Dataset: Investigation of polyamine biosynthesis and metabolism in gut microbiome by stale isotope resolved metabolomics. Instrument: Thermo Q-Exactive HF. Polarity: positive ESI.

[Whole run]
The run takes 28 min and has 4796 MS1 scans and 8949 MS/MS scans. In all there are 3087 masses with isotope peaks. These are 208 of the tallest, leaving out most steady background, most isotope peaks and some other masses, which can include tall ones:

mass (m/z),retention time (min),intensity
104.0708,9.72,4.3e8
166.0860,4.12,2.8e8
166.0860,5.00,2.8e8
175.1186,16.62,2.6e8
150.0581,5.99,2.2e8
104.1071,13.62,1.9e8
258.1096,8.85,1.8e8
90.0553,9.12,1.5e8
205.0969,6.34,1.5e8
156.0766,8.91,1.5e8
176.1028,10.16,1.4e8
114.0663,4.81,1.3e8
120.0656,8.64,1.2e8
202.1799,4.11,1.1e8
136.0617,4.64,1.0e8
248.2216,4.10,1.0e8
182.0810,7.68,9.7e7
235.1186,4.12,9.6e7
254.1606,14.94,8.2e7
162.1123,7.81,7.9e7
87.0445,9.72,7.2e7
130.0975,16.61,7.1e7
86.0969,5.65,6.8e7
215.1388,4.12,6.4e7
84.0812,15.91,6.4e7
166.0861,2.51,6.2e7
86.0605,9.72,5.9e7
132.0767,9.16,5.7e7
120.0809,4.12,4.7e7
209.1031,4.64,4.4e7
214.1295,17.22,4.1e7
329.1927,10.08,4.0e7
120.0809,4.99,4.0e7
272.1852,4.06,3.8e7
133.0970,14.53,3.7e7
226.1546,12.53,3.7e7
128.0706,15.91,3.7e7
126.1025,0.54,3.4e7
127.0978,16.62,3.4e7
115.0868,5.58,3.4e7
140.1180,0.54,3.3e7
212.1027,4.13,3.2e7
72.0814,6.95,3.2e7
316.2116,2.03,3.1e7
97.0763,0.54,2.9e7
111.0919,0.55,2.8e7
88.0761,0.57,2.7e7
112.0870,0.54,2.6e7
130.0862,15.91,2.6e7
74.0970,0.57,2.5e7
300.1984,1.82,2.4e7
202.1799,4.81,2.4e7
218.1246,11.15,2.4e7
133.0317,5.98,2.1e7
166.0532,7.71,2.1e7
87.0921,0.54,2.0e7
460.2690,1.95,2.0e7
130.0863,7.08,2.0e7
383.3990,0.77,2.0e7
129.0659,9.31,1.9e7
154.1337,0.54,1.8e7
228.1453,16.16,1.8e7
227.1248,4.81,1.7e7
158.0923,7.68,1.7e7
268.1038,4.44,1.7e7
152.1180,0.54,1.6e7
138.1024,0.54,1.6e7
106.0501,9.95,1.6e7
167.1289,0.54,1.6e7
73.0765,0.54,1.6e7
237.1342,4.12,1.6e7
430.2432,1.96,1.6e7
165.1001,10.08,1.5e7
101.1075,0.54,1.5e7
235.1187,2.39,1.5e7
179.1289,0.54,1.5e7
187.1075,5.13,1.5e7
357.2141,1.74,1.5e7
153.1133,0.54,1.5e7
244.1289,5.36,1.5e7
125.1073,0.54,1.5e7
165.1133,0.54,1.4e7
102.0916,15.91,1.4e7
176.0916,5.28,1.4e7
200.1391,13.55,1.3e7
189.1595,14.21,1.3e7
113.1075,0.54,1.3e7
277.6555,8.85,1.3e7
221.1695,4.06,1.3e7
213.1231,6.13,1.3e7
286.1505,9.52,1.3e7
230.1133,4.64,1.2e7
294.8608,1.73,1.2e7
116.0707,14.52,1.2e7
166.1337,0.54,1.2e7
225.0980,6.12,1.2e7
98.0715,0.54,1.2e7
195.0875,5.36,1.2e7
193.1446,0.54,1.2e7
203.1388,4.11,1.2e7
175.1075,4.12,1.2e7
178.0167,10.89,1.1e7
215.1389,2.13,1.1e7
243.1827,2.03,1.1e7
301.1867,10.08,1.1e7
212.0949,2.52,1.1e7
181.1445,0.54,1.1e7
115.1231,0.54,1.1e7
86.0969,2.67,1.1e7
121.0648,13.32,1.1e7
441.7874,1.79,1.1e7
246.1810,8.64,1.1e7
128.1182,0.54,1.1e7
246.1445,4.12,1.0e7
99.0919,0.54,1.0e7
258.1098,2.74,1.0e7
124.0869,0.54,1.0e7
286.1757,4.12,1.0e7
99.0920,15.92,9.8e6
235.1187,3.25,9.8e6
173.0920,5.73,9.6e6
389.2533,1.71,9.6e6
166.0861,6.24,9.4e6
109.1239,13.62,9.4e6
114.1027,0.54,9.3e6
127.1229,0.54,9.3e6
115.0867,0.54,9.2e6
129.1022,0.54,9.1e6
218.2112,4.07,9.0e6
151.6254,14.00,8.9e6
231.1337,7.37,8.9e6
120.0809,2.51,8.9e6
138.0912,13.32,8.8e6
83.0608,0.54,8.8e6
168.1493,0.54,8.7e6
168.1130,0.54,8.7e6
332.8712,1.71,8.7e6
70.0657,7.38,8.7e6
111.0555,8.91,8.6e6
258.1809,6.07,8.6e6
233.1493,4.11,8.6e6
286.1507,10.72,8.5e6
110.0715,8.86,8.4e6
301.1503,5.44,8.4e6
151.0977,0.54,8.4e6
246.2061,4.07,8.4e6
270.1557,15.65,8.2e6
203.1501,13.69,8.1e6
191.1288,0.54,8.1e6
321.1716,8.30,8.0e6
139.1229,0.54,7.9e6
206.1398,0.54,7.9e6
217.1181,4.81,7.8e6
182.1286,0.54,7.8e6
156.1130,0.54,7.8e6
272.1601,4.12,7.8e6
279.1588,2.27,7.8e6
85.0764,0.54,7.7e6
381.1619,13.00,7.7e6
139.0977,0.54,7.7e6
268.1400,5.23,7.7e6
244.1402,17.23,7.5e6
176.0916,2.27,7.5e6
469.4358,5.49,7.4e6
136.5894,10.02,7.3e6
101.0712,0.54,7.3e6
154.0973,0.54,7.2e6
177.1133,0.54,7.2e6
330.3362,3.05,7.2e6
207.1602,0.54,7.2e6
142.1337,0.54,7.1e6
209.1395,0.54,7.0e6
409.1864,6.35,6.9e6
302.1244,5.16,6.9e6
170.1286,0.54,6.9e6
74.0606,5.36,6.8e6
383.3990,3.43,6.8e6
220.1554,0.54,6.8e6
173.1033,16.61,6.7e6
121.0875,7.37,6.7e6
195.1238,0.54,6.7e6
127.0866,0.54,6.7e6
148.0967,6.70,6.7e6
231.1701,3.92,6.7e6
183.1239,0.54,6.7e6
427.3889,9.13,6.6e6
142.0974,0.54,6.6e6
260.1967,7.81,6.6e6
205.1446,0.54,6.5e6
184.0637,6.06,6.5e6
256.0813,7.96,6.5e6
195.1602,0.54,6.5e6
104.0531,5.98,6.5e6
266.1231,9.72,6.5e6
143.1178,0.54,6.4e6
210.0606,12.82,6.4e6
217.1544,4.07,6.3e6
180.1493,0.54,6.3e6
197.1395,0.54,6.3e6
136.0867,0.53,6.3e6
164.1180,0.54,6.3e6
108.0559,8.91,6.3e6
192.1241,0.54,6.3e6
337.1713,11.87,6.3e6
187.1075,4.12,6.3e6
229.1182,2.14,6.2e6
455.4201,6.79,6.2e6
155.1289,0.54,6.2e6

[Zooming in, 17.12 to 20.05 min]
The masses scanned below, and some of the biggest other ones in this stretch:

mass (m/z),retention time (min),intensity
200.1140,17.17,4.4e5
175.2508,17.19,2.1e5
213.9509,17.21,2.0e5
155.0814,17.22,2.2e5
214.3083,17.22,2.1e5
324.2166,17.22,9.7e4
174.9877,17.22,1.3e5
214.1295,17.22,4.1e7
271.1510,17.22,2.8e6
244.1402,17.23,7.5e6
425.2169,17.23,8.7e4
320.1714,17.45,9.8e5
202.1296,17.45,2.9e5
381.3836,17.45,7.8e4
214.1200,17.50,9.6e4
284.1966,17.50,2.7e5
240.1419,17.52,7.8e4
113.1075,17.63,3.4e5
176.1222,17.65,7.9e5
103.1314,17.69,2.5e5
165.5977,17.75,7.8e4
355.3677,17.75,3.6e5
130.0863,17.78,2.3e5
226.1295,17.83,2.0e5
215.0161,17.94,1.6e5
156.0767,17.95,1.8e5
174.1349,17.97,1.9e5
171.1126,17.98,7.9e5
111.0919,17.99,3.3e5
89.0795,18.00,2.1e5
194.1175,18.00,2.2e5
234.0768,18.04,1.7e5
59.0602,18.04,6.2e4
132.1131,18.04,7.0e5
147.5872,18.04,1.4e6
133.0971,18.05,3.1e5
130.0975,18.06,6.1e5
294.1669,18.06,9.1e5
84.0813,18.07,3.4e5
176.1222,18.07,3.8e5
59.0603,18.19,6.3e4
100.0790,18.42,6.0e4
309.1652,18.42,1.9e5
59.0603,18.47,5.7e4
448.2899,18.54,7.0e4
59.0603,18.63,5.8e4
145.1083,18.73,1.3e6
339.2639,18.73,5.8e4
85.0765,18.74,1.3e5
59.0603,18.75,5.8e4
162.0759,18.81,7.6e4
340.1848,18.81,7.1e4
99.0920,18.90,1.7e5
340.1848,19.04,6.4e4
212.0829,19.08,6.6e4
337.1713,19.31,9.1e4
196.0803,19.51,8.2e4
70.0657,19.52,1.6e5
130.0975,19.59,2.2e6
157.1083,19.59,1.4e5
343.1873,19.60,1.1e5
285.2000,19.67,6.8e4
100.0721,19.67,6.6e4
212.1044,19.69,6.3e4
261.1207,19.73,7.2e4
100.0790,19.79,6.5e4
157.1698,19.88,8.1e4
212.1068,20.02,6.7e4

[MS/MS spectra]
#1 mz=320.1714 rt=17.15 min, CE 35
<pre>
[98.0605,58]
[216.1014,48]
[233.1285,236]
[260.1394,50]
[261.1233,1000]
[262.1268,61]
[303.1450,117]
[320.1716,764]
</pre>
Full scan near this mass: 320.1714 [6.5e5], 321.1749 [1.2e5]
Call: Tentatively N=C(N)NCCCC1NC(=O)C(Cc2ccc(O)cc2)NC1=O or a related isomer (C15H21N5O3, [M+H]+). Estimated probability 0.68.
Peaks:
98.0605: C5H8NO+
233.1285: C13H17N2O2+ (loss of C2H5N3O)
260.1394: C14H18N3O2+ (loss of CH4N2O)
261.1233: C14H17N2O3+ (loss of CH5N3)
303.1450: C15H19N4O3+ (loss of NH3)
320.1716: C15H22N5O3+ precursor

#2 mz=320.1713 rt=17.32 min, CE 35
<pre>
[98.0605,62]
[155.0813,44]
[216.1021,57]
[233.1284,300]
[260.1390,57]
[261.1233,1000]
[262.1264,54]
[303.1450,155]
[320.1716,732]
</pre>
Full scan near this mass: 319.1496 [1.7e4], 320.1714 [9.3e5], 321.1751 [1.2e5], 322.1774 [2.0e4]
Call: Tentatively N=C(N)NCCCC1NC(=O)C(Cc2ccc(O)cc2)NC1=O or a related isomer (C15H21N5O3, [M+H]+). Estimated probability 0.67.
Peaks:
98.0605: C5H8NO+
155.0813: C7H11N2O2+
216.1021: C13H14NO2+
233.1284: C13H17N2O2+ (loss of C2H5N3O)
260.1390: C14H18N3O2+ (loss of CH4N2O)
261.1233: C14H17N2O3+ (loss of CH5N3)
303.1450: C15H19N4O3+ (loss of NH3)
320.1716: C15H22N5O3+ precursor

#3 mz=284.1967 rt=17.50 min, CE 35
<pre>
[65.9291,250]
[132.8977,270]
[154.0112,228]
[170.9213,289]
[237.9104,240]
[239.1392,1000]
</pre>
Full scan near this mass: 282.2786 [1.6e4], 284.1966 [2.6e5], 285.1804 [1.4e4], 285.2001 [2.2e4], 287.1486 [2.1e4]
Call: Tentative composition C14H26N3O3+. A better scan would help confirm this.

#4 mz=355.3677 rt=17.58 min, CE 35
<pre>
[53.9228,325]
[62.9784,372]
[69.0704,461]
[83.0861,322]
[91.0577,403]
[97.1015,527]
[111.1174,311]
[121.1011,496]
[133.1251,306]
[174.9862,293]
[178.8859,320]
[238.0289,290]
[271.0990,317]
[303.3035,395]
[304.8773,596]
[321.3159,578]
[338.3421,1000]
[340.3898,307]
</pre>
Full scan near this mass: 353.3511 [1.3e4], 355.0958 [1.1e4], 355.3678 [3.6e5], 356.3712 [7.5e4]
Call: Tentative composition C22H47N2O+. Some main peaks are unassigned, so the spectrum may be mixed.

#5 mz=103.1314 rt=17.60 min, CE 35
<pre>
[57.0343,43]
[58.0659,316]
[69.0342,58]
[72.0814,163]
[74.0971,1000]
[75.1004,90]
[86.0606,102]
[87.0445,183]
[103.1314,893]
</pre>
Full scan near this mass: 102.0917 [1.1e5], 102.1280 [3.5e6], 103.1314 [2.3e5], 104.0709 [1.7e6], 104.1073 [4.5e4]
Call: [M+H]+ of C6H15N; best candidate, uncertain: Triethylamine, CCN(CC)CC. What was isolated is the M+1 isotope of that ion. Estimated probability 0.52.

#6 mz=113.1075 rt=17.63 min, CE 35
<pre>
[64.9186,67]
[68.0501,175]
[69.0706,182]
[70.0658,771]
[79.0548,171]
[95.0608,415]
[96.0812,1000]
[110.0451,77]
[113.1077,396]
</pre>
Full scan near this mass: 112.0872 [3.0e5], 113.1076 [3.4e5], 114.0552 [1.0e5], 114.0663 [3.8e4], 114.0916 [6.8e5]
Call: Likely formula C6H12N2 ([M+H]+, ion C6H13N2+). Estimated probability 0.88.
Peaks:
68.0501: C4H6N+ (loss of C2H7N)
69.0706: C5H9+ (loss of CH4N2)
70.0658: C4H8N+ (loss of C2H5N)
96.0812: C6H10N+ (loss of NH3)
113.1077: C6H13N2+ precursor

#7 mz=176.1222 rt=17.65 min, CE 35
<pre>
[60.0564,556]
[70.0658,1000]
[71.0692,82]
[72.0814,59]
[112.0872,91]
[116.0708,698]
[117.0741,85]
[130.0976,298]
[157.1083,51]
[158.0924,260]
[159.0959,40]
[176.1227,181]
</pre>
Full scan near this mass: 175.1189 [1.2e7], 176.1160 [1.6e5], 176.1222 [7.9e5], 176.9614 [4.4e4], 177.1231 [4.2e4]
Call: [M+H]+ of C6H14N4O2; best candidate, uncertain: Arginine, NC(N)=NCCCC(N)C(=O)O. What was isolated is the M+1 isotope of that ion. Estimated probability 0.65.

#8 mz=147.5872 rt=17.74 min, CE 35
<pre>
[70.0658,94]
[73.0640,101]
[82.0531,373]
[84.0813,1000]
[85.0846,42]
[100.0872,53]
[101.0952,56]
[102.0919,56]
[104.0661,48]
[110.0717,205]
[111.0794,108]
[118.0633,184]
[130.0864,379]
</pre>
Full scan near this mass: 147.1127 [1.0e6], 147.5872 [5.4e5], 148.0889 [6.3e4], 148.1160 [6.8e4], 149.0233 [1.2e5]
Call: No annotation. The spectrum may be mixed.

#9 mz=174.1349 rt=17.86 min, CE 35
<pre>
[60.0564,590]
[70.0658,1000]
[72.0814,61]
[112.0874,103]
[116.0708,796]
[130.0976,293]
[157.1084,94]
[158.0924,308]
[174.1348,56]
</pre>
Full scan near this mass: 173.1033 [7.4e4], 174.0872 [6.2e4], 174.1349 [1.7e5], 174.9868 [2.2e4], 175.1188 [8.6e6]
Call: Likely formula C6H15N5O ([M+H]+, ion C6H16N5O+). Estimated probability 0.84.
Peaks:
70.0658: C4H8N+
72.0814: C4H10N+
112.0874: C5H10N3+ (loss of CH6N2O)
130.0976: C5H12N3O+ (loss of CH4N2)
157.1084: C6H13N4O+ (loss of NH3)
174.1348: C6H16N5O+ precursor
Ranked candidates for C6H15N5O [M+H]+:
0.17 2-amino-5-carbamimidamidopentanimidic acid, N=C(N)NCCCC(N)C(N)=O
0.83 other

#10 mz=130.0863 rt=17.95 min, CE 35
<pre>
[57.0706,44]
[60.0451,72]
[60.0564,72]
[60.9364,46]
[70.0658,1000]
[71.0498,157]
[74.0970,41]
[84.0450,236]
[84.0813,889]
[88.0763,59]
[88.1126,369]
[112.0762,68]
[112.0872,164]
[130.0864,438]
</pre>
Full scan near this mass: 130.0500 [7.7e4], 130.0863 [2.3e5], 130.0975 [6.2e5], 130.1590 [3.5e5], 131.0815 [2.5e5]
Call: Likely formula C6H11NO2 ([M+H]+, ion C6H12NO2+). Estimated probability 0.83. The spectrum may be mixed.
Peaks:
57.0706: C4H9+ (loss of C2H3NO2)
60.0451: C2H6NO+ (loss of C4H6O)
70.0658: C4H8N+ (loss of C2H4O2)
71.0498: C4H7O+ (loss of C2H5NO)
74.0970: C4H12N+ (loss of C2O2)
84.0450: C4H6NO+ (loss of C2H6O)
84.0813: C5H10N+ (loss of CH2O2)
88.0763: C4H10NO+ (loss of C2H2O)
112.0762: C6H10NO+ (loss of H2O)
130.0864: C6H12NO2+ precursor

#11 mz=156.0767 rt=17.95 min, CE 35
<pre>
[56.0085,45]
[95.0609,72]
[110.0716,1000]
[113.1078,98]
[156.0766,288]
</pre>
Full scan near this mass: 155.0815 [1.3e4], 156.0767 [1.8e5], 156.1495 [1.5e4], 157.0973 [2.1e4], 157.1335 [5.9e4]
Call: Tentatively histidine, NC(Cc1c[nH]cn1)C(=O)O or a related isomer (C6H9N3O2, [M+H]+). Estimated probability 0.64.
Peaks:
95.0609: C5H7N2+ (loss of CH3NO2)
110.0716: C5H8N3+ (loss of CH2O2)
156.0766: C6H10N3O2+ precursor
Ranked candidates for C6H9N3O2 [M+H]+:
0.46 histidine, NC(Cc1c[nH]cn1)C(=O)O
0.54 other

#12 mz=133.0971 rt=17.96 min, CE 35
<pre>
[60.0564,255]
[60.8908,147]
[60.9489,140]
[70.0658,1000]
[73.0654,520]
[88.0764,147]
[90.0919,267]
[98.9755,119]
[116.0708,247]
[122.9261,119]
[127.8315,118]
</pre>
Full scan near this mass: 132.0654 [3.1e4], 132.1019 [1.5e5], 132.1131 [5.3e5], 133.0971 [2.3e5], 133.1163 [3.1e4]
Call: [M+H]+ of C5H12N2O2; best candidate, uncertain: Ornithine, NCCCC(N)C(=O)O. Estimated probability 0.52.
Peaks:
70.0658: C4H8N+ (loss of CH5NO2)
73.0654: C4H9O+ (loss of CH4N2O)
88.0764: C4H10NO+ (loss of CH3NO)
90.0919: C4H12NO+ (loss of HNCO)
116.0708: C5H10NO2+ (loss of NH3)
Ranked candidates for C5H12N2O2 [M+H]+:
0.52 Ornithine, NCCCC(N)C(=O)O
0.03 (2-amino-2-methylpropyl) carbamate, CC(C)(N)COC(N)=O
0.45 other

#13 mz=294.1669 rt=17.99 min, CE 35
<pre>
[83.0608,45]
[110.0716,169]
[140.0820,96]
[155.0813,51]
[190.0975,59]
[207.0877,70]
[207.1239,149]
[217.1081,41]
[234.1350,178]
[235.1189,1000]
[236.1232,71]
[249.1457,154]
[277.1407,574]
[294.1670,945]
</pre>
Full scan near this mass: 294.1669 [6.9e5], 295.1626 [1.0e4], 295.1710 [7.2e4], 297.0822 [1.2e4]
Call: Likely formula C12H19N7O2 ([M+H]+, ion C12H20N7O2+). Estimated probability 0.79.
Peaks:
83.0608: C4H7N2+
110.0716: C5H8N3+
140.0820: C6H10N3O+
155.0813: C7H11N2O2+
190.0975: C10H12N3O+
207.0877: C9H11N4O2+ (loss of C3H9N3)
207.1239: C10H15N4O+ (loss of C2H5N3O)
217.1081: C11H13N4O+ (loss of CH7N3O)
234.1350: C11H16N5O+ (loss of CH4N2O)
235.1189: C11H15N4O2+ (loss of CH5N3)
249.1457: C11H17N6O+ (loss of CH3NO)
277.1407: C12H17N6O2+ (loss of NH3)
294.1670: C12H20N7O2+ precursor
Ranked candidates for C12H19N7O2 [M+H]+:
0.20 N=C(N)NCCCC1NC(=O)C(Cc2cnc[nH]2)NC1=O (in silico)
0.80 other

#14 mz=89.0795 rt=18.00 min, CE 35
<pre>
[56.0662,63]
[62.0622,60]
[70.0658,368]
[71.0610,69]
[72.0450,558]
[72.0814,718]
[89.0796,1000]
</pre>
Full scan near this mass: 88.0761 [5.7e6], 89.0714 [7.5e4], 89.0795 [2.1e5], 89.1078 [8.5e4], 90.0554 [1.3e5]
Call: No annotation.

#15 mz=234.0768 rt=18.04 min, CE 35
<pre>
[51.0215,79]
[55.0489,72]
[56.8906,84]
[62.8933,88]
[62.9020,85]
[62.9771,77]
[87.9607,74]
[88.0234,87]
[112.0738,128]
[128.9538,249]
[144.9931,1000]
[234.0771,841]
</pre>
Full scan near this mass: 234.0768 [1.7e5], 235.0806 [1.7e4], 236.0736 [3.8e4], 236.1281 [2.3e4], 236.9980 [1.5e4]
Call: Tentative composition C7H17NNaO4S+. Estimated probability 0.68.
Peaks:
112.0738: C4H11NNaO+
144.9931: C3H6NaO3S+ (loss of C4H11NO)
234.0771: C7H17NNaO4S+ precursor
Ranked candidates for C7H17NO4S [M+Na]+:
0.49 C[N+](C)(CCO)CCCS(=O)(=O)[O-]
0.51 other

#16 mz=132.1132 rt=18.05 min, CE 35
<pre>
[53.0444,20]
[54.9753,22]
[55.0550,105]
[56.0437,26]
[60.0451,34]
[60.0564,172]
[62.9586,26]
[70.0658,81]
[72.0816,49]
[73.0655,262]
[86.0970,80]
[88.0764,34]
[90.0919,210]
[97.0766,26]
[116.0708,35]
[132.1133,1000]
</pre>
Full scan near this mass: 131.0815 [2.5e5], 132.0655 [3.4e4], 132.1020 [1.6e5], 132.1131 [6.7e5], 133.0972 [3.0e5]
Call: [M+H]+ of C5H13N3O; best candidate, uncertain: 4-Guanidino-1-butanol, N=C(N)NCCCCO. Estimated probability 0.64.
Peaks:
55.0550: C4H7+ (loss of CH7N3O)
60.0451: C2H6NO+ (loss of C3H8N2)
70.0658: C4H8N+ (loss of CH6N2O)
72.0816: C4H10N+ (loss of CH4N2O)
73.0655: C4H9O+ (loss of CH5N3)
88.0764: C4H10NO+ (loss of CH4N2)
90.0919: C4H12NO+ (loss of CH2N2)
97.0766: C5H9N2+ (loss of H2O + NH3)
132.1133: C5H14N3O+ precursor
Ranked candidates for C5H13N3O [M+H]+:
0.64 4-Guanidino-1-butanol, N=C(N)NCCCCO
0.36 other

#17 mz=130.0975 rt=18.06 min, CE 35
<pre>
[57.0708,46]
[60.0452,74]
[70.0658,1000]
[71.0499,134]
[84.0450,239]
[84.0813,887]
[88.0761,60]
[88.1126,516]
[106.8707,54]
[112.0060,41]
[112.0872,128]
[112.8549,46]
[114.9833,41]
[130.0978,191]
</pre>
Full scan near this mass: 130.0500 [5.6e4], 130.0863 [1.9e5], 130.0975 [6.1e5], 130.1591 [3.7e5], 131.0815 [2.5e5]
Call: Likely formula C5H11N3O ([M+H]+, ion C5H12N3O+). Estimated probability 0.74. The spectrum may be mixed.
Peaks:
57.0708: C4H9+ (loss of CH3N3O)
60.0452: C2H6NO+ (loss of C3H6N2)
70.0658: C4H8N+ (loss of CH4N2O)
71.0499: C4H7O+ (loss of CH5N3)
84.0450: C4H6NO+ (loss of CH6N2)
88.0761: C4H10NO+ (loss of CH2N2)
112.0872: C5H10N3+ (loss of H2O)
130.0978: C5H12N3O+ precursor
Ranked candidates for C5H11N3O [M+H]+:
0.09 4-guanidinobutanal, N=C(N)NCCCC=O
0.05 2-hydroxypyrrolidine-1-carboximidamide, N=C(N)N1CCCC1O
0.86 other

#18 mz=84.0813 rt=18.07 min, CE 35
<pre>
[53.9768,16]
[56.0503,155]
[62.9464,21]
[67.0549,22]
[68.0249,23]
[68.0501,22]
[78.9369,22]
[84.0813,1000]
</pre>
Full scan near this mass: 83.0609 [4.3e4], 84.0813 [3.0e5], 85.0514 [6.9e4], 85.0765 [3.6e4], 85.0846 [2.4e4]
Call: Mass differences fit NH3 to 67.0549, C2H4 to 56.0503. Fragments with one fitting formula: 68.0501 C4H6N+, 67.0549 C5H7+.

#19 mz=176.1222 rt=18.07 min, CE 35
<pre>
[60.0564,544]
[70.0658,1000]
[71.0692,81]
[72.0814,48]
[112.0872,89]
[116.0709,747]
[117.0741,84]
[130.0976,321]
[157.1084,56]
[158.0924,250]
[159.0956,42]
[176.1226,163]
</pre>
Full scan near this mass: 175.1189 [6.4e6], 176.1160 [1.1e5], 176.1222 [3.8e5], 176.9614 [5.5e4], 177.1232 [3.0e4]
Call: [M+H]+ of C6H14N4O2; best candidate, uncertain: Arginine, NC(N)=NCCCC(N)C(=O)O. What was isolated is the M+1 isotope of that ion. Estimated probability 0.65.

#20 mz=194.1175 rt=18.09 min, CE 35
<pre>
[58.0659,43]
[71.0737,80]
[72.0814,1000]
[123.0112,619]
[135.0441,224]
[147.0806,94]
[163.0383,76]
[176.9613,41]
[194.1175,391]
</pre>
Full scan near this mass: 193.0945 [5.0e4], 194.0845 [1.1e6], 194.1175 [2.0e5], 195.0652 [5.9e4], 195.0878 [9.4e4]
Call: Tentative composition C11H16NO2+. This spectrum alone may not be enough to confirm it. Estimated probability 0.84. The spectrum may be mixed.
Peaks:
58.0659: C3H8N+
72.0814: C4H10N+
135.0441: C8H7O2+ (loss of C3H9N)
147.0806: C10H11O+ (loss of CH5NO)
194.1175: C11H16NO2+ precursor

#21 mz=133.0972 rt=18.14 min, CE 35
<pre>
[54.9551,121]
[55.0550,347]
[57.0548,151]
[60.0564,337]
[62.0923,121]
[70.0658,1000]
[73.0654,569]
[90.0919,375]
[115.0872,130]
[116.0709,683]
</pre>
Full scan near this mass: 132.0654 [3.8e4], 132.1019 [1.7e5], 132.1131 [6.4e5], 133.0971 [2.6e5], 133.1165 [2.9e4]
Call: Likely formula C5H12N2O2 ([M+H]+, ion C5H13N2O2+). Estimated probability 0.77.
Peaks:
55.0550: C4H7+ (loss of CH6N2O2)
70.0658: C4H8N+ (loss of CH5NO2)
73.0654: C4H9O+ (loss of CH4N2O)
90.0919: C4H12NO+ (loss of HNCO)
115.0872: C5H11N2O+ (loss of H2O)
116.0709: C5H10NO2+ (loss of NH3)
Ranked candidates for C5H12N2O2 [M+H]+:
0.34 Ornithine, NCCCC(N)C(=O)O
0.04 (2-amino-2-methylpropyl) carbamate, CC(C)(N)COC(N)=O
0.62 other

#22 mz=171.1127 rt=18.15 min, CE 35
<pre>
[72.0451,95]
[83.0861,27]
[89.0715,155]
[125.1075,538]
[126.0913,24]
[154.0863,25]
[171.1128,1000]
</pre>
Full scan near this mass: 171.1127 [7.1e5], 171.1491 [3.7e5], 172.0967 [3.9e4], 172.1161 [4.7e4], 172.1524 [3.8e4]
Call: Composition C8H15N2O2+; not identified further. Estimated probability 0.99.
Peaks:
72.0451: C3H6NO+ (loss of C5H9NO)
83.0861: C6H11+ (loss of C2H4N2O2)
89.0715: C3H9N2O+ (loss of C5H6O)
125.1075: C7H13N2+ (loss of CH2O2)
126.0913: C7H12NO+ (loss of CH3NO)
154.0863: C8H12NO2+ (loss of NH3)
171.1128: C8H15N2O2+ precursor

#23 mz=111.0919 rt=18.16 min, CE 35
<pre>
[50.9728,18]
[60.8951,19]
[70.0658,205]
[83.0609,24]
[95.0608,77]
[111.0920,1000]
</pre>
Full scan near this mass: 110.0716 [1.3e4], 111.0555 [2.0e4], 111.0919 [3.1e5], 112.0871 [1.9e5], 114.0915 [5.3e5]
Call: Composition C6H11N2+; not identified further. Estimated probability 0.99.
Peaks:
70.0658: C4H8N+ (loss of C2H3N)
83.0609: C4H7N2+ (loss of C2H4)
95.0608: C5H7N2+ (loss of CH4)
111.0920: C6H11N2+ precursor

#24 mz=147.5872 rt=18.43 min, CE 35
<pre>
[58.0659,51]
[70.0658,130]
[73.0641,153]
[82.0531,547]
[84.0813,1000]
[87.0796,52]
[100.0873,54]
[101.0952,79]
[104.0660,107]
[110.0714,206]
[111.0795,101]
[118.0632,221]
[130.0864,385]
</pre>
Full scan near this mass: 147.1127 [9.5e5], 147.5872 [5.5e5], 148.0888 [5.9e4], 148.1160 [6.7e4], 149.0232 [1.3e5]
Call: Not annotated. The spectrum may be mixed.

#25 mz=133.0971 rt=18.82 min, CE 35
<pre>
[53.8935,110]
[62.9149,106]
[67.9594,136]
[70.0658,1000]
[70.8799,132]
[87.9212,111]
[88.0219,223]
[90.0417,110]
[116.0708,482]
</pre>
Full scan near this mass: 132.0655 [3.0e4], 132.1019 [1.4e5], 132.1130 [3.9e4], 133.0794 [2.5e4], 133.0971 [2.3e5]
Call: Likely formula C5H12N2O2 ([M+H]+, ion C5H13N2O2+). A better scan would help confirm this. Estimated probability 0.78.
Peaks:
70.0658: C4H8N+ (loss of CH5NO2)
116.0708: C5H10NO2+ (loss of NH3)
Ranked candidates for C5H12N2O2 [M+H]+:
0.31 Ornithine, NCCCC(N)C(=O)O
0.69 other

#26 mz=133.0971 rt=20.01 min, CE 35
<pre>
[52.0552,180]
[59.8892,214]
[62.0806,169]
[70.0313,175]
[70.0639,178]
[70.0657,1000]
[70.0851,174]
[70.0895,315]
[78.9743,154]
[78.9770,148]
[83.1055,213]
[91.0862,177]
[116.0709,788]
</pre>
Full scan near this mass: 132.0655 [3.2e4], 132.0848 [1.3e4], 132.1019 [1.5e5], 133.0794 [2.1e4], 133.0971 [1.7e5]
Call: Composition C5H13N2O2+; not identified further. Estimated probability 0.97.
Peaks:
70.0657: C4H8N+ (loss of CH5NO2)
91.0862: C3H11N2O+ (loss of C2H2O)
116.0709: C5H10NO2+ (loss of NH3)
Ranked candidates:
0.19 Ornithine, NCCCC(N)C(=O)O as [M+H]+
0.06 2-imino-3-methylbutanoic acid, CC(C)C(=N)C(=O)O as [M+NH4]+
0.04 4-amino-2-methoxybutanamide, COC(CCN)C(N)=O as [M+H]+
0.71 other

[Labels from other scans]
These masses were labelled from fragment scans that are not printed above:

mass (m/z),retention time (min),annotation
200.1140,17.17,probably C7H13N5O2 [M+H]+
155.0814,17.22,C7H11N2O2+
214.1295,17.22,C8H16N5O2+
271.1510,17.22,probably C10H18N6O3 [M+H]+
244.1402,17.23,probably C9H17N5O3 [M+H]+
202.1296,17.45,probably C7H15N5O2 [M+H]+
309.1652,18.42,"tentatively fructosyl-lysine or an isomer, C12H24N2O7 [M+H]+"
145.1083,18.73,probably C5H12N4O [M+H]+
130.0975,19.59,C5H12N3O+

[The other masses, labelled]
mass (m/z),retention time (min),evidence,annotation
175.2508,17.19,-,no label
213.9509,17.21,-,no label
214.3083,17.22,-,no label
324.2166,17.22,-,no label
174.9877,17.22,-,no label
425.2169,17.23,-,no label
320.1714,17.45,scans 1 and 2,"tentatively N=C(N)NCCCC1NC(=O)C(Cc2ccc(O)cc2)NC1=O or an isomer, C15H21N5O3 [M+H]+"
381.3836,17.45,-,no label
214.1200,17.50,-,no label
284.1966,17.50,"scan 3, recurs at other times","tentatively C14H26N3O3+ (perhaps background, or a peak's tail)"
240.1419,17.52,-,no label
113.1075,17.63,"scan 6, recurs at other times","probably C6H12N2 [M+H]+ (perhaps background, or a peak's tail)"
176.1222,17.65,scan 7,perhaps an isotope peak of C6H15N4O2+
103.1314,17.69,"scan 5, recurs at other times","perhaps an isotope peak of C6H16N+ (perhaps background, or a peak's tail)"
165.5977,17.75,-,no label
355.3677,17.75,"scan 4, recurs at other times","tentatively C22H47N2O+ (the spectrum may be mixed) (perhaps background, or a peak's tail)"
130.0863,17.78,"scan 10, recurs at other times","probably C6H11NO2 [M+H]+ (the spectrum may be mixed) (perhaps background, or a peak's tail)"
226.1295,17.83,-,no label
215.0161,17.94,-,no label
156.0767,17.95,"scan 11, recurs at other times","tentatively histidine or an isomer, C6H9N3O2 [M+H]+ (perhaps background, or a peak's tail)"
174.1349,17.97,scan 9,probably C6H15N5O [M+H]+
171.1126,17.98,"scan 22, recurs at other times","C8H15N2O2+ (perhaps background, or a peak's tail)"
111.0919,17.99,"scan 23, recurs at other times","C6H11N2+ (perhaps background, or a peak's tail)"
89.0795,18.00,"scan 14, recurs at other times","no label (perhaps background, or a peak's tail)"
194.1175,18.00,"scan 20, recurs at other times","tentatively C11H16NO2+ (the spectrum may be mixed) (perhaps background, or a peak's tail)"
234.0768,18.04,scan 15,tentatively C7H17NNaO4S+
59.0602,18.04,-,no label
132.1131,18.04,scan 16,"tentatively 4-Guanidino-1-butanol, C5H13N3O [M+H]+"
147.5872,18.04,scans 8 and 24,no label
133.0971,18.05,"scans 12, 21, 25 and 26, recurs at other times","tentatively Ornithine, C5H12N2O2 [M+H]+ (perhaps background, or a peak's tail)"
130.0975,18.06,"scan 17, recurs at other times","probably C5H11N3O [M+H]+ (the spectrum may be mixed) (perhaps background, or a peak's tail)"
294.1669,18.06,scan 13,probably C12H19N7O2 [M+H]+
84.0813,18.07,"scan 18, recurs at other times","no label (perhaps background, or a peak's tail)"
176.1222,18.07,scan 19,perhaps an isotope peak of C6H15N4O2+
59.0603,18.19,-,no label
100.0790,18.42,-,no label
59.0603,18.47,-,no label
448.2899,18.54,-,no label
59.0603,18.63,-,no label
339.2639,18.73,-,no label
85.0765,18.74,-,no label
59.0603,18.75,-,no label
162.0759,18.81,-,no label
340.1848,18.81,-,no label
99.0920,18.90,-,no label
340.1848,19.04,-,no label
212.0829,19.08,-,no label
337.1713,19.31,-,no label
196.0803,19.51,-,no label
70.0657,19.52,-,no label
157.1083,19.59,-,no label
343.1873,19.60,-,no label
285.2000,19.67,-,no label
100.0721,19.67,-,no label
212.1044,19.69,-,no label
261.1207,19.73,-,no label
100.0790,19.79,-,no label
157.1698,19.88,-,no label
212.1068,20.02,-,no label